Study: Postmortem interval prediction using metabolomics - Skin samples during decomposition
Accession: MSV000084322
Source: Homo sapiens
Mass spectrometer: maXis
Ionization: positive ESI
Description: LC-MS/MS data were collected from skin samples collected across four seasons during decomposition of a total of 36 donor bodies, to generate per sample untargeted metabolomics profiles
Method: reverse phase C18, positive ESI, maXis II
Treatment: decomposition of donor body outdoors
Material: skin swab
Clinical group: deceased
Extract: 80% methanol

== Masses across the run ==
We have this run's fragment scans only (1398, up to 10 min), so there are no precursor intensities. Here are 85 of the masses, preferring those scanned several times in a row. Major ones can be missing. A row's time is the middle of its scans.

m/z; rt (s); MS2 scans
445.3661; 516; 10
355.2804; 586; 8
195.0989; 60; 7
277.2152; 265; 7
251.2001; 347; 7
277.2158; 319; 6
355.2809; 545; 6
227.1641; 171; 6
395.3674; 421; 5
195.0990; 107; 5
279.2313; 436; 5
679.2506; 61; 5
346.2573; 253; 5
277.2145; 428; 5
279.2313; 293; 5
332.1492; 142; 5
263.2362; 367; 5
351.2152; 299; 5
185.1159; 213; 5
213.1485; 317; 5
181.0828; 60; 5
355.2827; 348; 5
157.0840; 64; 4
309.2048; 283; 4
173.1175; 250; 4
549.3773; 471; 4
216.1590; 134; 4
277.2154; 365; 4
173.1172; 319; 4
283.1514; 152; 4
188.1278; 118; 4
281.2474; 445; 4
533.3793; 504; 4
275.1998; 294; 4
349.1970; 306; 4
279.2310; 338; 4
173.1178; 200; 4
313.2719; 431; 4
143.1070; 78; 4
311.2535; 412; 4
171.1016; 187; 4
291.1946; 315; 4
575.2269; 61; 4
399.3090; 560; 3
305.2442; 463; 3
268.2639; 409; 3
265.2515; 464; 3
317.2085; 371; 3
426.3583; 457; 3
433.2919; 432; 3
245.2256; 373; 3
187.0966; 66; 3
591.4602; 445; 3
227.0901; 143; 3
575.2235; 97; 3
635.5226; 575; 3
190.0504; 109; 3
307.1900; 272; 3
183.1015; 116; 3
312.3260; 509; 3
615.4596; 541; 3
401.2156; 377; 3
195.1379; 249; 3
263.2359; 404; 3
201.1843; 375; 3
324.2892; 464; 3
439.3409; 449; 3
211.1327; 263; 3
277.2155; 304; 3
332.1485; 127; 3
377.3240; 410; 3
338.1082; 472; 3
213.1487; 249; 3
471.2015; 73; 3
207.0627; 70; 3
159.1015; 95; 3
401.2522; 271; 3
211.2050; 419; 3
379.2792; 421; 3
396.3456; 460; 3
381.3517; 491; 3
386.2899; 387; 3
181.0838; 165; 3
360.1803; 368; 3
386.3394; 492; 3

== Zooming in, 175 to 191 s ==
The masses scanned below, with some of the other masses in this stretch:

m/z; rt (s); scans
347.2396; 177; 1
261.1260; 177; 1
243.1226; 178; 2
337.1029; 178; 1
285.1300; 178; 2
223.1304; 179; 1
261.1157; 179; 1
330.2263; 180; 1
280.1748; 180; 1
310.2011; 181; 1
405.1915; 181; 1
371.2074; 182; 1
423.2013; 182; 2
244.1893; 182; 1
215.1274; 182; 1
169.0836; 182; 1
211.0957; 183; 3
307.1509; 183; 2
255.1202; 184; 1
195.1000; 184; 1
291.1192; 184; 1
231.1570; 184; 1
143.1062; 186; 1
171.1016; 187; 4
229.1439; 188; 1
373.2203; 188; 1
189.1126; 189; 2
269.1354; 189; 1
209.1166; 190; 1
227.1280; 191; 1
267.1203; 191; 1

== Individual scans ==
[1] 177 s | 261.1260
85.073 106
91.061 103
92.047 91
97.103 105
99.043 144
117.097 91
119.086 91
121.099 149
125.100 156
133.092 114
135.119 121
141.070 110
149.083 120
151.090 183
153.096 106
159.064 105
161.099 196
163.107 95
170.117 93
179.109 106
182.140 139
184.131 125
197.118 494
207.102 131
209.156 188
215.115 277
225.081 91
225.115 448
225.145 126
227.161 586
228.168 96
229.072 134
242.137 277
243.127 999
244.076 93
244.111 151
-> Small ions: 163.107 C6H15N2O3+, 97.103 C7H13+.

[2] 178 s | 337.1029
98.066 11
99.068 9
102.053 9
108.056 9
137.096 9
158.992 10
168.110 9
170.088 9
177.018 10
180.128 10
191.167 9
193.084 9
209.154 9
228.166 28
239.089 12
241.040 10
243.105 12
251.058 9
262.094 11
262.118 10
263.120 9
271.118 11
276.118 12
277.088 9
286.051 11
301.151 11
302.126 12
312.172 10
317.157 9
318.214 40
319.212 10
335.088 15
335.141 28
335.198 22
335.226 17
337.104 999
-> Tentative composition C18H18NaO5+. Another ion of the same compound would help confirm this.

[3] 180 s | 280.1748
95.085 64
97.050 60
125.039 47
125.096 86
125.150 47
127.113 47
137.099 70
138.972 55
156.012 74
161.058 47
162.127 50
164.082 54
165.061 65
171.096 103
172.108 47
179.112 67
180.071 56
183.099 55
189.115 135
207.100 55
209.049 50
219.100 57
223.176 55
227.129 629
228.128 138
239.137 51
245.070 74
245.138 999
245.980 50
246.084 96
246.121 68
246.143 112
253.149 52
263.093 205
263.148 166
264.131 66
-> Tentatively the lipid MG 9:1;O2 (C12H22O6, [M+NH4]+). Estimated probability 0.57.
Assigned peaks: m/z 95.085 C7H11+ | m/z 125.096 C8H13O+ | m/z 127.113 C8H15O+ | m/z 162.127 C11H16N+ | m/z 227.129 C12H19O4+ loss of 2 H2O + NH3 | m/z 245.138 C12H21O5+ loss of H2O + NH3 | m/z 263.148 C12H23O6+ loss of NH3

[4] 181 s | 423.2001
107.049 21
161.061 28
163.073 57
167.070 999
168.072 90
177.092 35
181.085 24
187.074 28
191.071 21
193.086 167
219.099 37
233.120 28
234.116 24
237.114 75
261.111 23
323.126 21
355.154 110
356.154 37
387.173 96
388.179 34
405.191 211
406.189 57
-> [M+H]+ of C22H30O8; best candidate, uncertain: 5,5'-Dimethoxysecoisolariciresinol, COc1cc(CC(CO)C(CO)Cc2cc(OC)c(O)c(OC)c2)cc(OC)c1O. Estimated probability 0.56. Likely class: Dibenzylbutane lignans.
Structure candidates for C22H30O8 [M+H]+, most likely first: 5,5'-Dimethoxysecoisolariciresinol, COc1cc(CC(CO)C(CO)Cc2cc(OC)c(O)c(OC)c2)cc(OC)c1O, p=56% | something else, p=44%
Assigned peaks: m/z 167.070 C9H11O3+ | m/z 193.086 C11H13O3+ | m/z 237.114 C13H17O4+ | m/z 355.154 C21H23O5+ | m/z 405.191 C22H29O7+ loss of H2O

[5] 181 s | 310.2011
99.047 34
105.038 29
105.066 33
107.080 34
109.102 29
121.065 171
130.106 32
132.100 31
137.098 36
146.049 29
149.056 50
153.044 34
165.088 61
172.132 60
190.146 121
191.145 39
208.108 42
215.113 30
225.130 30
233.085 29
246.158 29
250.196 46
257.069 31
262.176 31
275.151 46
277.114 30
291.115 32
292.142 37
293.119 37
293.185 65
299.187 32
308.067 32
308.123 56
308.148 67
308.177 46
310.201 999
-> Tentative composition C17H28NO4+.

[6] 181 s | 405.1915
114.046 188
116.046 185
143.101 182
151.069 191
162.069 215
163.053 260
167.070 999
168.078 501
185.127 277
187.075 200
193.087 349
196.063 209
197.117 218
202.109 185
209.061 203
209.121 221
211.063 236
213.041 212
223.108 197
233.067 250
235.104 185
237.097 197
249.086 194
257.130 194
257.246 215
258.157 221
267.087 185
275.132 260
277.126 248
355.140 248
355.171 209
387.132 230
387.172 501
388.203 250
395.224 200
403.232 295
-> Composition C22H29O7+; not identified further. A better scan would help confirm this.

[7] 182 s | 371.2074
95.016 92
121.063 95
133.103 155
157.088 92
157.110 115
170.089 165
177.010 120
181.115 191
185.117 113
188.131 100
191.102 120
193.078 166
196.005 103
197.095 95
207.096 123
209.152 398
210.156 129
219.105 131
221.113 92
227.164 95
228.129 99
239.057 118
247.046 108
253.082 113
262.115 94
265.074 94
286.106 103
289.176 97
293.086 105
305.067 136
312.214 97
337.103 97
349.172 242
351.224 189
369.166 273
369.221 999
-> Tentative composition C19H31O7+. A better scan would help confirm this. Much of the strong signal is not assigned to this ion.

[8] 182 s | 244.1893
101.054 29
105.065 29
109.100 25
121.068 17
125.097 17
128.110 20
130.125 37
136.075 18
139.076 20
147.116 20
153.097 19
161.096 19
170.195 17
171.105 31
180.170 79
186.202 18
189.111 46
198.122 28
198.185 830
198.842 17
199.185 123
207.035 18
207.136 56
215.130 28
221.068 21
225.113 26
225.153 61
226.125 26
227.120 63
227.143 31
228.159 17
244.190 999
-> Likely formula C13H25NO3 ([M+H]+, ion C13H26NO3+). A better scan would help confirm this. Estimated probability 0.74.
Assigned peaks: m/z 198.185 C12H24NO+ loss of CH2O2 | m/z 244.190 C13H26NO3+ precursor

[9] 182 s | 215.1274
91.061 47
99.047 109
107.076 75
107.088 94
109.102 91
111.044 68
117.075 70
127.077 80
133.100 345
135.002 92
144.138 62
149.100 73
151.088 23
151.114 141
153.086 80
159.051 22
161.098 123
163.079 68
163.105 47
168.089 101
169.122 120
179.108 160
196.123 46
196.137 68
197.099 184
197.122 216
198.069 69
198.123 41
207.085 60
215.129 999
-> Tentative composition C11H19O4+.

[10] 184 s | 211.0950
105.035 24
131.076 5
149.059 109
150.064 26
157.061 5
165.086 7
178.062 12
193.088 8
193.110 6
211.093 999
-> Formula candidates: C11H15O4+ 0.64. Top candidate: [M+H]+ of C11H14O4. Assuming C11H15O4+: assigned product ions: 149.059 C9H9O2+, 105.035 C7H5O+.

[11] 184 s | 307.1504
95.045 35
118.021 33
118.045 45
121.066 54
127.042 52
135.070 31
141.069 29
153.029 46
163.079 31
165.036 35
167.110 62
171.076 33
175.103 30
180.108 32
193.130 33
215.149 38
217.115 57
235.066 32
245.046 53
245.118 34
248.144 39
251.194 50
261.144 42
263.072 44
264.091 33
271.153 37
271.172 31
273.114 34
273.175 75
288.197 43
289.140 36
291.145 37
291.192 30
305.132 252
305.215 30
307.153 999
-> Formula candidates: C12H23N2O7+ 0.27. Neutral losses: H2O to 289.140, CH2O2 to 261.144.

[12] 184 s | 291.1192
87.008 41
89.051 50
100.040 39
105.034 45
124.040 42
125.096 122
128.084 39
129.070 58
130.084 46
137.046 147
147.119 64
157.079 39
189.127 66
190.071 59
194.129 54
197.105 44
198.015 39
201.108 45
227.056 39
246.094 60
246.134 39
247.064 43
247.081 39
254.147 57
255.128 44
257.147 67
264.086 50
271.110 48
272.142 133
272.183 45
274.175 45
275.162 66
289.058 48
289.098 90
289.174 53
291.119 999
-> Small ions: 129.070 C10H9+, 100.040 C4H6NO2+, 87.008 C3H3O3+.

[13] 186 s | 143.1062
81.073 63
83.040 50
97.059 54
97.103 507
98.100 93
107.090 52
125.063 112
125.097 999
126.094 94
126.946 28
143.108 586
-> Likely formula C8H14O2 ([M+H]+, ion C8H15O2+). A better scan would help confirm this. Estimated probability 0.91.
Structure candidates for C8H14O2 [M+H]+, most likely first: gamma-Octanolactone, CCCCC1CCC(=O)O1, p=9% | 3,6-Octanedione, CCC(=O)CCC(=O)CC, p=4% | 6-methylheptane-2,5-dione, CC(=O)CCC(=O)C(C)C, p=3% | 3-methylheptane-2,6-dione, CC(=O)CCC(C)C(C)=O, p=3% | 2,5-Octanedione, CCCC(=O)CCC(C)=O, p=3% | something else, p=78%
Assigned peaks: m/z 125.097 C8H13O+ loss of H2O | m/z 143.108 C8H15O2+ precursor

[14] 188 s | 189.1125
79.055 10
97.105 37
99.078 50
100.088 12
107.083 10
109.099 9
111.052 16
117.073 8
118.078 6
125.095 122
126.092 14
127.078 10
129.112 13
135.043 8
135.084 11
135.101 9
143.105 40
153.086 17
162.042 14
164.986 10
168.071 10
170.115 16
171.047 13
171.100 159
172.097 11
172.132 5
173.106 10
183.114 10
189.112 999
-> Likely formula C9H16O4 ([M+H]+, ion C9H17O4+). Estimated probability 0.90.
Structure candidates for C9H16O4 [M+H]+, most likely first: Azelaic acid, O=C(O)CCCCCCCC(=O)O, p=24% | something else, p=76%
Assigned peaks: m/z 79.055 C6H7+ | m/z 125.095 C8H13O+ loss of CH2O2 + H2O | m/z 135.101 C6H15O3+ loss of C3H2O | m/z 171.100 C9H15O3+ loss of H2O | m/z 189.112 C9H17O4+ precursor

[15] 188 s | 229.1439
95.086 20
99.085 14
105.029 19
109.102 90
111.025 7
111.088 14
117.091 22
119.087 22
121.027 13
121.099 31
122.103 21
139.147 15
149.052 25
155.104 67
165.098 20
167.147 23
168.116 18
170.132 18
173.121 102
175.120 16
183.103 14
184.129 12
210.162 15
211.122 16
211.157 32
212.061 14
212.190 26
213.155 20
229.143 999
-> Neutral losses: C2H6O to 183.103. Small ions: 139.147 C10H19+, 109.102 C8H13+, 95.086 C7H11+.

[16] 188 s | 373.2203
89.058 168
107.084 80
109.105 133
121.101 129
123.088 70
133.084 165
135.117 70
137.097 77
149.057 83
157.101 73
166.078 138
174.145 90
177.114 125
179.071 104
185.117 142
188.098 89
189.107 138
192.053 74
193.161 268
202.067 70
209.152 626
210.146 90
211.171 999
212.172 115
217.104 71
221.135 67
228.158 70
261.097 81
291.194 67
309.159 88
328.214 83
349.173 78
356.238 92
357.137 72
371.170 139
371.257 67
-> Likely formula C19H32O7 ([M+H]+, ion C19H33O7+). A better scan would help confirm this. Estimated probability 0.76.
Assigned peaks: m/z 89.058 C4H9O2+ | m/z 107.084 C8H11+ | m/z 121.101 C9H13+ | m/z 133.084 C6H13O3+ | m/z 135.117 C10H15+ | m/z 137.097 C9H13O+ | m/z 157.101 C12H13+ | m/z 177.114 C8H17O4+ | m/z 179.071 C10H11O3+ | m/z 185.117 C10H17O3+ | m/z 209.152 C13H21O2+ | m/z 211.171 C13H23O2+ | m/z 261.097 C11H17O7+ | m/z 291.194 C18H27O3+

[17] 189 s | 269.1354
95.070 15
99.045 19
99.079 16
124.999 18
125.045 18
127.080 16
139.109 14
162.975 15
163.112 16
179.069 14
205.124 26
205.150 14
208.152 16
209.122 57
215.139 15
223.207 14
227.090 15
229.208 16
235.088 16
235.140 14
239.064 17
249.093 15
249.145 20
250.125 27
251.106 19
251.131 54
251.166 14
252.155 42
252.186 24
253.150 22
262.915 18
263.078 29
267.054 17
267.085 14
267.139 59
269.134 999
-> Neutral losses: C3H6 to 227.090.

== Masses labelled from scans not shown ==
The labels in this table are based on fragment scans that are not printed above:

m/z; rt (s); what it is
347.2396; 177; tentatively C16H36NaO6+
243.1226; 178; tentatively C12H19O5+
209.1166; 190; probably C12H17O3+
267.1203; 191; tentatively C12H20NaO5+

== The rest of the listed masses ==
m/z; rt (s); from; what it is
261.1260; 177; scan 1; unknown
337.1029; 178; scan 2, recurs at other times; tentatively C18H18NaO5+ (perhaps background, or a peak's tail)
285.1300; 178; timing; probably [M+Na]+ of the molecule that gives 280.1748 (tentatively MG 9:1;O2)
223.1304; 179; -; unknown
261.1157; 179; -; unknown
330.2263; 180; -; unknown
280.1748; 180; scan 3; tentatively MG 9:1;O2, C12H22O6 [M+NH4]+
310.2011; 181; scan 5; tentatively C17H28NO4+
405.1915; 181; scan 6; probably C22H29O7+
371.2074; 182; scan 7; tentatively C19H31O7+ (the spectrum may be mixed)
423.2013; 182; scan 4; tentatively 5,5'-Dimethoxysecoisolariciresinol, C22H30O8 [M+H]+
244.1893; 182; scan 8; probably C13H25NO3 [M+H]+
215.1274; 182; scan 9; tentatively C11H19O4+
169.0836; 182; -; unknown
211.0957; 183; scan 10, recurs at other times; unknown (perhaps background, or a peak's tail)
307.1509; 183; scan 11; unknown
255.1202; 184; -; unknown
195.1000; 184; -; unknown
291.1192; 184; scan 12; unknown
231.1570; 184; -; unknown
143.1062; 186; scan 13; probably C8H14O2 [M+H]+
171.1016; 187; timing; probably [M+H-H2O]+ of the molecule that gives 189.1126 (C9H16O4)
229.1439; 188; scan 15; unknown
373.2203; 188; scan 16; probably C19H32O7 [M+H]+
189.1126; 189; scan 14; probably C9H16O4 [M+H]+
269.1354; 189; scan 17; unknown
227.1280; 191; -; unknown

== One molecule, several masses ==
- At 180 s, 2 masses probably come from one molecule, tentatively MG 9:1;O2 (C12H22O6): 280.1748 [M+NH4]+ and 285.1300 [M+Na]+.
- At 189 s, 2 masses probably come from one molecule, C9H16O4: 189.1126 [M+H]+ and 171.1016 [M+H-H2O]+.